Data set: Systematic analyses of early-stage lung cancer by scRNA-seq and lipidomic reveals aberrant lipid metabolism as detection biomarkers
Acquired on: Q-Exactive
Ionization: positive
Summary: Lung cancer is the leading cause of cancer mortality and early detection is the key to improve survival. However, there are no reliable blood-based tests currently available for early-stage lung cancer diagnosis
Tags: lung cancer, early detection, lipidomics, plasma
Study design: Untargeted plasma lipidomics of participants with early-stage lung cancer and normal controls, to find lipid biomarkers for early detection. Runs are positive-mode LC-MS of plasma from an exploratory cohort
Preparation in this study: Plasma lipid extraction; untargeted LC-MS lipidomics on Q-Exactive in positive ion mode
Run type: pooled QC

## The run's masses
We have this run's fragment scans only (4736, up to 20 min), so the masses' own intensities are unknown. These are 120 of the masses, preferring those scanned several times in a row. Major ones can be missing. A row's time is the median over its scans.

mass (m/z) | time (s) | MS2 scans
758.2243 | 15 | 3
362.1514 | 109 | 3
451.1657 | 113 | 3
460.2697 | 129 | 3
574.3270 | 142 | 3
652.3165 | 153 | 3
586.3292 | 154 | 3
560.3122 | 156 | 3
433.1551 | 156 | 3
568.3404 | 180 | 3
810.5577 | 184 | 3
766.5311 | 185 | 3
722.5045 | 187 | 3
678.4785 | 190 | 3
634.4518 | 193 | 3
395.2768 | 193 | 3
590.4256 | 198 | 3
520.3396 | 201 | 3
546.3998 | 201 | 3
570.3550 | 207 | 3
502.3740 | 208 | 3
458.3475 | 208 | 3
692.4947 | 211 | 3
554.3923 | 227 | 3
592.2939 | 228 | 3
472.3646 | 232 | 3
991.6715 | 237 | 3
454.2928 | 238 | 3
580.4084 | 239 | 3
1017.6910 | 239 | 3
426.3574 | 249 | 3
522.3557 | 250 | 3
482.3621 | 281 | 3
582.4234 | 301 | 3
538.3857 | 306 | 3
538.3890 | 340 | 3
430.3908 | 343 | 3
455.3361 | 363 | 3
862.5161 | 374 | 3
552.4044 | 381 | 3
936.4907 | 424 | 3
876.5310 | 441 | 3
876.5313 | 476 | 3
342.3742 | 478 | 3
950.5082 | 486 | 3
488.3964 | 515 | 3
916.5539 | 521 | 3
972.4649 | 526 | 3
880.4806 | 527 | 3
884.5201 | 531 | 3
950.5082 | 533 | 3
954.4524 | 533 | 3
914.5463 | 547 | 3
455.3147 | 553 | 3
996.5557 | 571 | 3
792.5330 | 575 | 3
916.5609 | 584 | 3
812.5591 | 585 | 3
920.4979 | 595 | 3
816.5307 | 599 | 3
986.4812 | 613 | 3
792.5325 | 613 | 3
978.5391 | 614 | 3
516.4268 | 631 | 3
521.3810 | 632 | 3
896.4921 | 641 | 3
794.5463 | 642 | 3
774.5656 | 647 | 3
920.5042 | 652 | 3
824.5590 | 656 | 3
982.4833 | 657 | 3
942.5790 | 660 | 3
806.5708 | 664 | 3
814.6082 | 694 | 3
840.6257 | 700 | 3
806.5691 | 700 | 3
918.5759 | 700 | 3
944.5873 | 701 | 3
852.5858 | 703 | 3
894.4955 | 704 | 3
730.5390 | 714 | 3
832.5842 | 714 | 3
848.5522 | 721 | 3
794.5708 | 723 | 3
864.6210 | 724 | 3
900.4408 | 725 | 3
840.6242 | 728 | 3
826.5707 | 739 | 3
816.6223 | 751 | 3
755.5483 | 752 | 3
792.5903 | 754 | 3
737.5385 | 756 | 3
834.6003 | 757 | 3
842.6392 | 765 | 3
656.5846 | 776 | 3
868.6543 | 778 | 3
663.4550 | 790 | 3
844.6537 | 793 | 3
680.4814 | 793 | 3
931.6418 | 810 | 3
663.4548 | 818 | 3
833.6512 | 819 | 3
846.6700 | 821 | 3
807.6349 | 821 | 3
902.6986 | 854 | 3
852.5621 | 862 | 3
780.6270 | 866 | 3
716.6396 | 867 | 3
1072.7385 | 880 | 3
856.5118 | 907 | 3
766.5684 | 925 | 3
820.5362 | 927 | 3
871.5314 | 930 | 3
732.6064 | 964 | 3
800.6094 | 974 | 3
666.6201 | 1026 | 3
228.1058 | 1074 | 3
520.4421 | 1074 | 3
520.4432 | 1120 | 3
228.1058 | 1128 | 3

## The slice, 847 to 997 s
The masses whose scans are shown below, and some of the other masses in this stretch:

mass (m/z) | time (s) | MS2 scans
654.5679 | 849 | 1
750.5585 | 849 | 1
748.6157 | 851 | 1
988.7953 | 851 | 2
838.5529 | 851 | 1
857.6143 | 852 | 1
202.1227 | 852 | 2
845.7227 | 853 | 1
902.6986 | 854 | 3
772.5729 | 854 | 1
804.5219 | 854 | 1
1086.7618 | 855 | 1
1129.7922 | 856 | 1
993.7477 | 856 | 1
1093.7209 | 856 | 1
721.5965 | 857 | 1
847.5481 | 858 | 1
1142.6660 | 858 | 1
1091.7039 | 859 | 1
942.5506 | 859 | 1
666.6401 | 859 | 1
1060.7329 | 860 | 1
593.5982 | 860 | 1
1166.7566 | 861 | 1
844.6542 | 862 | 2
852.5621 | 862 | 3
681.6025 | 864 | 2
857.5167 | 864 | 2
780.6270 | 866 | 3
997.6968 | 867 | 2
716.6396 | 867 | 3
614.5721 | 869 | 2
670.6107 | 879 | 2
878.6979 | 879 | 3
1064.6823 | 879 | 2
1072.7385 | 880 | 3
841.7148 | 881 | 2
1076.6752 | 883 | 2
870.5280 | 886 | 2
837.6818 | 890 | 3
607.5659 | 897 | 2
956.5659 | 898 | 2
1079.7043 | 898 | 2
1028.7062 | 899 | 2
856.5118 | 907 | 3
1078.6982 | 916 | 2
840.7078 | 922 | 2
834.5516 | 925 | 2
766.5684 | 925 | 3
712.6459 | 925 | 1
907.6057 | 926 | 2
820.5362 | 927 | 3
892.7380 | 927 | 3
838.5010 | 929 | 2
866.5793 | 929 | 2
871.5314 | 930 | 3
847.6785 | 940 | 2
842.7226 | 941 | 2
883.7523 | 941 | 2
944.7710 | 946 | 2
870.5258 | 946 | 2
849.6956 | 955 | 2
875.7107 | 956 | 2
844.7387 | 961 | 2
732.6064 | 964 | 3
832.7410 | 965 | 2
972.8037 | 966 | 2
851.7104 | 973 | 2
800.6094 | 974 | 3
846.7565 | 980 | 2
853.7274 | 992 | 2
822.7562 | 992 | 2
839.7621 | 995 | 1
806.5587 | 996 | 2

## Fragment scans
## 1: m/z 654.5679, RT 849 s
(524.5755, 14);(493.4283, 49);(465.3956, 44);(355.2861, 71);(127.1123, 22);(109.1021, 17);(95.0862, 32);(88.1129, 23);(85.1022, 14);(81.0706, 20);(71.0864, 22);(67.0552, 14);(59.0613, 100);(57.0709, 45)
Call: Ion formula C39H76NO6+; adduct and structure open. Confidence 1.00. Likely class: Glycerolipids.
Peak assignments: 57.0709 C4H9+; 67.0552 C5H7+; 71.0864 C5H11+; 81.0706 C6H9+; 85.1022 C6H13+; 95.0862 C7H11+; 109.1021 C8H13+; 127.1123 C8H15O+; 355.2861 C21H39O4+; 465.3956 C29H53O4+; 493.4283 C31H57O4+

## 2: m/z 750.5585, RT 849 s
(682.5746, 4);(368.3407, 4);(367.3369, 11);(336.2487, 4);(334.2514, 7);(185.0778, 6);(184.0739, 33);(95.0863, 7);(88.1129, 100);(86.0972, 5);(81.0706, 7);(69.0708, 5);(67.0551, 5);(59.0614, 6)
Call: Tentative composition C40H81NO9P+. This scan alone may not settle the call. Confidence 0.69.
Peak assignments: 67.0551 C5H7+; 69.0708 C5H9+; 81.0706 C6H9+; 86.0972 C5H12N+; 88.1129 C5H14N+; 95.0863 C7H11+; 334.2514 C17H37NO3P+; 367.3369 C27H43+

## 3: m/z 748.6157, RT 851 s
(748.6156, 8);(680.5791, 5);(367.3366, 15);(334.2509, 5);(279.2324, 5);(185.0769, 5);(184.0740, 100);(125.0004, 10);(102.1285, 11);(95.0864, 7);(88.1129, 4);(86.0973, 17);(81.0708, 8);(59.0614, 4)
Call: Tentative composition C42H87NO7P+. This scan alone may not settle the call. Confidence 0.68.
Peak assignments: 81.0708 C6H9+; 86.0973 C5H12N+; 88.1129 C5H14N+; 95.0864 C7H11+; 102.1285 C6H16N+; 125.0004 C2H6O4P+; 279.2324 C18H31O2+; 334.2509 C17H37NO3P+; 367.3366 C27H43+; 680.5791 C41H79NO4P+

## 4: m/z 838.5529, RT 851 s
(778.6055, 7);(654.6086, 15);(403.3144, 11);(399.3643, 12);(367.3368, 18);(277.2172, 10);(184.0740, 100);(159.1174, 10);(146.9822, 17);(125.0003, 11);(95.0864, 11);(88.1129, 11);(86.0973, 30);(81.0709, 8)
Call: Fragments with one fitting formula: 159.1174 C12H15+, 95.0864 C7H11+, 88.1129 C5H14N+, 86.0973 C5H12N+, 81.0709 C6H9+. No formula scored well. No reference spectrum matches.

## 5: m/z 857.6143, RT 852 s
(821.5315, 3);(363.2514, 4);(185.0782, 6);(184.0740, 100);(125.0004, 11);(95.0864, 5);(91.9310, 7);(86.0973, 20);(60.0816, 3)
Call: Tentative composition C50H86N2O7P+. Another ion of the same compound would help confirm this. Confidence 0.52.
Peak assignments: 86.0973 C5H12N+; 95.0864 C7H11+; 125.0004 C2H6O4P+

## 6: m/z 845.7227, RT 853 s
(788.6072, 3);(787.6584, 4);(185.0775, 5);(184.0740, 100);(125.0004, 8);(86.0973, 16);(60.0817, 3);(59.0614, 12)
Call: Fragments with one fitting formula: 86.0973 C5H12N+, 59.0614 C2H7N2+. No formula scored well. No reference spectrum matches.

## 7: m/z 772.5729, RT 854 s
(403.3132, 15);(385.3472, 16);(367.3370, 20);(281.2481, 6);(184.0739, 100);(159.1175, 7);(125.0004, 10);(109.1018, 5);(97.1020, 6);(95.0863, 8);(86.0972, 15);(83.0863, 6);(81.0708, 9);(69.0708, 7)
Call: Fragments with one fitting formula: 159.1175 C12H15+, 109.1018 C8H13+, 97.1020 C7H13+, 95.0863 C7H11+, 86.0972 C5H12N+, 83.0863 C6H11+, 81.0708 C6H9+, 69.0708 C5H9+. No formula scored well. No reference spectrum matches.

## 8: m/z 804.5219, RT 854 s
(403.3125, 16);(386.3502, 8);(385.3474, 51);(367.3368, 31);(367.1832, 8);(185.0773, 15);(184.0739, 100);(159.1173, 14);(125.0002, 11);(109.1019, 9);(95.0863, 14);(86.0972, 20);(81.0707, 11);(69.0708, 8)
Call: Fragments with one fitting formula: 159.1173 C12H15+, 109.1019 C8H13+, 95.0863 C7H11+, 86.0972 C5H12N+, 81.0707 C6H9+, 69.0708 C5H9+. No formula scored well. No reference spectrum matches.

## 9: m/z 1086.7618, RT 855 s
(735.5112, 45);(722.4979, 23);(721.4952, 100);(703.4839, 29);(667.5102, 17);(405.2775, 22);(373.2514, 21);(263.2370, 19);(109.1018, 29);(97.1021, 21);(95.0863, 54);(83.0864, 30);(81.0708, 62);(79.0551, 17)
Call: Fragments with one fitting formula: 109.1018 C8H13+, 97.1021 C7H13+, 95.0863 C7H11+, 83.0864 C6H11+, 81.0708 C6H9+, 79.0551 C6H7+. No formula scored well. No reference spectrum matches.

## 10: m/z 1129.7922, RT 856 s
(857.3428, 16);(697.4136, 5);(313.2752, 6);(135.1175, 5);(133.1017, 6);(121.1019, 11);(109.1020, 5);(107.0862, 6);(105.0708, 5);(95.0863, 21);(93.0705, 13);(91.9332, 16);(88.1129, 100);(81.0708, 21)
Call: Fragments with one fitting formula: 135.1175 C10H15+, 133.1017 C10H13+, 121.1019 C9H13+, 107.0862 C8H11+, 105.0708 C8H9+, 95.0863 C7H11+, 93.0705 C7H9+, 88.1129 C5H14N+, 81.0708 C6H9+. No formula scored well. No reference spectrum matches.

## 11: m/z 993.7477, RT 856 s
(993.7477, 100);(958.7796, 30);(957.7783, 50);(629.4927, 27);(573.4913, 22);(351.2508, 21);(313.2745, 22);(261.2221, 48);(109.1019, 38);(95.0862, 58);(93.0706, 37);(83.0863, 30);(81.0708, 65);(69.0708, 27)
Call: Mass differences fit HCl to 957.7783. Fragments with one fitting formula: 109.1019 C8H13+, 95.0862 C7H11+, 93.0706 C7H9+, 83.0863 C6H11+, 81.0708 C6H9+, 69.0708 C5H9+. No formula scored well. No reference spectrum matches.

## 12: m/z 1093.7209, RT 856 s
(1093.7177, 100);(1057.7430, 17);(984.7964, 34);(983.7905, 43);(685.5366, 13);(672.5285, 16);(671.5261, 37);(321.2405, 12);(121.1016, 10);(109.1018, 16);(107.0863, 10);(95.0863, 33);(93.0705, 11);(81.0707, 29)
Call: Fragments with one fitting formula: 121.1016 C9H13+, 109.1018 C8H13+, 107.0863 C8H11+, 95.0863 C7H11+, 93.0705 C7H9+, 81.0707 C6H9+. No formula scored well. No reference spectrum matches.

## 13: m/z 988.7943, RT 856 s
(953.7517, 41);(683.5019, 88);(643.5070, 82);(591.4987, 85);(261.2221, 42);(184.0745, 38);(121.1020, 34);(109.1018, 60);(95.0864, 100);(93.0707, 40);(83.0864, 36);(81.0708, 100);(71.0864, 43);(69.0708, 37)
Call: Fragments with one fitting formula: 121.1020 C9H13+, 109.1018 C8H13+, 95.0864 C7H11+, 93.0707 C7H9+, 83.0864 C6H11+, 81.0708 C6H9+, 71.0864 C5H11+, 69.0708 C5H9+. No formula scored well. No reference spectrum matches.

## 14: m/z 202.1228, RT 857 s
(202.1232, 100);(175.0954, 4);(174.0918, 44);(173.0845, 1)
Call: [M+H]+ of C13H15NO; best candidate, uncertain: 6-ethoxy-2,4-dimethylquinoline, CCOc1ccc2nc(C)cc(C)c2c1. Confidence 0.66.
Peak assignments: 174.0918 C11H12NO+; 202.1232 C13H16NO+ (precursor)
Chance of each structure for C13H15NO [M+H]+: 6-ethoxy-2,4-dimethylquinoline, CCOc1ccc2nc(C)cc(C)c2c1 (0.66); other (0.34)

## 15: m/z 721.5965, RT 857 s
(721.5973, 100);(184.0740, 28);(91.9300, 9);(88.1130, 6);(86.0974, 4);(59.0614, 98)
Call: Ion formula C42H82NaO7+; adduct and structure open. Another ion of the same compound would help confirm this.

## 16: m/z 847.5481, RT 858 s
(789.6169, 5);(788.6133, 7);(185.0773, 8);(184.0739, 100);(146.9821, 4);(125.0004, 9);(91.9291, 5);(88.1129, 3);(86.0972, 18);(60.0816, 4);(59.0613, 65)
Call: Fragments with one fitting formula: 86.0972 C5H12N+, 59.0613 C2H7N2+. No formula scored well. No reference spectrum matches.

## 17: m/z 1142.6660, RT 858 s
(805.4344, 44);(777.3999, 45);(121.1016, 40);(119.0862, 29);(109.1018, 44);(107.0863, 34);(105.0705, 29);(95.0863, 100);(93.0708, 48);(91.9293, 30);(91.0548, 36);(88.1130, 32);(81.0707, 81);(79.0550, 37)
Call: Fragments with one fitting formula: 121.1016 C9H13+, 119.0862 C9H11+, 109.1018 C8H13+, 107.0863 C8H11+, 105.0705 C8H9+, 95.0863 C7H11+, 93.0708 C7H9+, 91.0548 C7H7+, 88.1130 C5H14N+, 81.0707 C6H9+, 79.0550 C6H7+. Possible markers: 91.0548 (benzyl or tropylium). No formula scored well. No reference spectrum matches.

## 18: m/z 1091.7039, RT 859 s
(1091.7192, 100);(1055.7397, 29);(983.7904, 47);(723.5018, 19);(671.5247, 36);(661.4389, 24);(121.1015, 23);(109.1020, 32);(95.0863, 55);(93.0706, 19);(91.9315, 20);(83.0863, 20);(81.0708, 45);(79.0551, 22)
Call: Fragments with one fitting formula: 121.1015 C9H13+, 109.1020 C8H13+, 95.0863 C7H11+, 93.0706 C7H9+, 83.0863 C6H11+, 81.0708 C6H9+, 79.0551 C6H7+. No formula scored well. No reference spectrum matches.

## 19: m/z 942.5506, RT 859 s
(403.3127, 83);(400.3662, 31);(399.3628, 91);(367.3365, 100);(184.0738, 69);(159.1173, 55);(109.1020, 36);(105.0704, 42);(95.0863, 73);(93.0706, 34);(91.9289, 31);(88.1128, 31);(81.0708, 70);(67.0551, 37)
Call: Fragments with one fitting formula: 109.1020 C8H13+, 105.0704 C8H9+, 95.0863 C7H11+, 93.0706 C7H9+, 88.1128 C5H14N+, 81.0708 C6H9+, 67.0551 C5H7+. No formula scored well. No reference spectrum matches.

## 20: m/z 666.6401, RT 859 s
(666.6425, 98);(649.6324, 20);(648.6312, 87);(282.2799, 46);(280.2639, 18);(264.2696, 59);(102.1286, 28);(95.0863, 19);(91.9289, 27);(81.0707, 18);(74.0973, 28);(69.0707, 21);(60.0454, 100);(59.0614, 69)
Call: Probably Cer 42:1;O3, C42H83NO4, as [M+H]+. Confidence 0.86.
Peak assignments: 60.0454 C2H6NO+; 69.0707 C5H9+; 74.0973 C4H12N+; 81.0707 C6H9+; 95.0863 C7H11+; 102.1286 C6H16N+; 264.2696 C18H34N+; 280.2639 C18H34NO+; 282.2799 C18H36NO+; 648.6312 C42H82NO3+; 666.6425 C42H84NO4+ (precursor)

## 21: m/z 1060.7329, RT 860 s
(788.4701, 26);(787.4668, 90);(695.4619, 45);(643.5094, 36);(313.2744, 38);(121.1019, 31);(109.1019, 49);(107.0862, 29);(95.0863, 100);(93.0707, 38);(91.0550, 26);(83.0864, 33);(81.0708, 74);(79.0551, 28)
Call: Fragments with one fitting formula: 121.1019 C9H13+, 109.1019 C8H13+, 107.0862 C8H11+, 95.0863 C7H11+, 93.0707 C7H9+, 91.0550 C7H7+, 83.0864 C6H11+, 81.0708 C6H9+, 79.0551 C6H7+. Possible markers: 91.0550 (benzyl or tropylium). No formula scored well. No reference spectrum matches.

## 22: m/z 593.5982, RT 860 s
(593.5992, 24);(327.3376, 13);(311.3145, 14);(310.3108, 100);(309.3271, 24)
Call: [M+H]+ of C38H76N2O2; probably CCCCCCCCCCCCCCCCCC(=O)NCCNC(=O)CCCCCCCCCCCCCCCCC or a near isomer. Confidence 0.75. Likely class: Fatty Acyls.
Peak assignments: 309.3271 C20H41N2+; 310.3108 C20H40NO+; 327.3376 C20H43N2O+; 593.5992 C38H77N2O2+ (precursor)

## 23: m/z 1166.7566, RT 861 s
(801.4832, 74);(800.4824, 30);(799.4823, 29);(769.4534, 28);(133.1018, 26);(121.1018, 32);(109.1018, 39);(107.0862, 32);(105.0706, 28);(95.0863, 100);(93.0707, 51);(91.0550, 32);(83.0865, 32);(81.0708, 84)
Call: Fragments with one fitting formula: 133.1018 C10H13+, 121.1018 C9H13+, 109.1018 C8H13+, 107.0862 C8H11+, 105.0706 C8H9+, 95.0863 C7H11+, 93.0707 C7H9+, 91.0550 C7H7+, 83.0865 C6H11+, 81.0708 C6H9+. Possible markers: 91.0550 (benzyl or tropylium). No formula scored well. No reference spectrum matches.

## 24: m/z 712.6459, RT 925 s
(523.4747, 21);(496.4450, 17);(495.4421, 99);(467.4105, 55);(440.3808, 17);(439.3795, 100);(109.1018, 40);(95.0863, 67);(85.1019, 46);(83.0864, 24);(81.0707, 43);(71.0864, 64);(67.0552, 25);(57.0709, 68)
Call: [M+NH4]+ of TG 40:0, C43H82O6 (rule-based lipid annotation).
Peak assignments: 57.0709 C4H9+; 67.0552 C5H7+; 71.0864 C5H11+; 81.0707 C6H9+; 83.0864 C6H11+; 85.1019 C6H13+; 95.0863 C7H11+; 109.1018 C8H13+; 439.3795 C27H51O4+; 467.4105 C29H55O4+; 495.4421 C31H59O4+; 523.4747 C33H63O4+

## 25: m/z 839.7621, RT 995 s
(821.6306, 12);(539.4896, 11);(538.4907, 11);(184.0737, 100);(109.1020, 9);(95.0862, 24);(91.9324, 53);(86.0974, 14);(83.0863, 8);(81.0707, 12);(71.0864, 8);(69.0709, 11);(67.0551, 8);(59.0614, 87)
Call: Fragments with one fitting formula: 109.1020 C8H13+, 95.0862 C7H11+, 86.0974 C5H12N+, 83.0863 C6H11+, 81.0707 C6H9+, 71.0864 C5H11+, 69.0709 C5H9+, 67.0551 C5H7+, 59.0614 C2H7N2+. No formula scored well. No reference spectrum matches.

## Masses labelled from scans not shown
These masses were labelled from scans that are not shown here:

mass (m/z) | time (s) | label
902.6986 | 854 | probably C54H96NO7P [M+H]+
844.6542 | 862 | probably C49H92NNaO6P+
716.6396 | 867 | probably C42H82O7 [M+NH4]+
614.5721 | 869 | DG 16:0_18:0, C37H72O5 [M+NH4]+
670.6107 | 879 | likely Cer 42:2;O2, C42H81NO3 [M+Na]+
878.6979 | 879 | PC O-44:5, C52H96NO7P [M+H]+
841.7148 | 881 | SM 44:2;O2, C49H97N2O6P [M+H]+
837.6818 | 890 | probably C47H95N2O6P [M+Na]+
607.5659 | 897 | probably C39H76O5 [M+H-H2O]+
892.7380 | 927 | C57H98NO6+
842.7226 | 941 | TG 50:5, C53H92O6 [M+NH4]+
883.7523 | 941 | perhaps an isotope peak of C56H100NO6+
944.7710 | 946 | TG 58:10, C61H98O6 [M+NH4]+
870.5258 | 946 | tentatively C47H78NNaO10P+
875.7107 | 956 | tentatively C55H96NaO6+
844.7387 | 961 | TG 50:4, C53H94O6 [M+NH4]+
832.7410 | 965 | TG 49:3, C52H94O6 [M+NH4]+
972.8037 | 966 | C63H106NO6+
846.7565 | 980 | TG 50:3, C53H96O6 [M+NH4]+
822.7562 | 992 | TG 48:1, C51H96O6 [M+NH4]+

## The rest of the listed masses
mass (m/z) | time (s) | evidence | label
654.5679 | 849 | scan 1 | C39H76NO6+
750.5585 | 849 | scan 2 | tentatively C40H81NO9P+
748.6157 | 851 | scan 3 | tentatively C42H87NO7P+
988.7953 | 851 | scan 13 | unknown
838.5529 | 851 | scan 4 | unknown
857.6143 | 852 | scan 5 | tentatively C50H86N2O7P+
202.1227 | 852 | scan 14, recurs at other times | tentatively 6-ethoxy-2,4-dimethylquinoline, C13H15NO [M+H]+ (perhaps background, or a peak's tail)
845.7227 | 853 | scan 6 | unknown
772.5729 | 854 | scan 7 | unknown
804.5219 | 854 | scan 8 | unknown
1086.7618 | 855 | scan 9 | unknown
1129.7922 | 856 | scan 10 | unknown
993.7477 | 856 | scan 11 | unknown
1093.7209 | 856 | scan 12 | unknown
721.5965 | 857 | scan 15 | probably C42H82NaO7+
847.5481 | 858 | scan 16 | unknown
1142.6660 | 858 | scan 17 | unknown
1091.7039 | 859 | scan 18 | unknown
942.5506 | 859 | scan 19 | unknown
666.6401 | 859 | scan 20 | likely Cer 42:1;O3, C42H83NO4 [M+H]+
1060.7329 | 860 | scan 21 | unknown
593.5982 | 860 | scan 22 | likely CCCCCCCCCCCCCCCCCC(=O)NCCNC(=O)CCCCCCCCCCCCCCCCC or an isomer, C38H76N2O2 [M+H]+, usually a lab contaminant
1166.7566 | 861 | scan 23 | unknown
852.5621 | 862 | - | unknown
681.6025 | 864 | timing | probably [M+H-H2O]+ of the molecule that gives 716.6396 (C42H82O7)
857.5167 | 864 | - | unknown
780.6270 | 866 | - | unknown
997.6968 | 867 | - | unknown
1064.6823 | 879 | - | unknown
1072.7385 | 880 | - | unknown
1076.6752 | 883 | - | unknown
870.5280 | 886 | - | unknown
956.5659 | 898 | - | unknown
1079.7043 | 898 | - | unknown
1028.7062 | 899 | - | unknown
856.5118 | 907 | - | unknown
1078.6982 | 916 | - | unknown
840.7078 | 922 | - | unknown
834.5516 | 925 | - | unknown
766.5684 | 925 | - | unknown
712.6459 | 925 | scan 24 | TG 40:0, C43H82O6 [M+NH4]+
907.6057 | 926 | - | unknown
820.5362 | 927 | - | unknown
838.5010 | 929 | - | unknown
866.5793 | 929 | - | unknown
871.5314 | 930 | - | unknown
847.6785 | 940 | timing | probably [M+Na]+ of the molecule that gives 842.7226 (TG 50:5)
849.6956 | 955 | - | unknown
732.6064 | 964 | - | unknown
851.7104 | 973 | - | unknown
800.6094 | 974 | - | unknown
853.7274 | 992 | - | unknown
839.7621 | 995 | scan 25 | unknown
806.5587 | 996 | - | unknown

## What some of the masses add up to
- At 867 s, 2 masses probably come from one molecule, C42H82O7: 716.6396 [M+NH4]+ and 681.6025 [M+H-H2O]+.
- At 941 s, 2 masses probably come from one molecule, TG 50:5 (C53H92O6): 842.7226 [M+NH4]+ and 847.6785 [M+Na]+.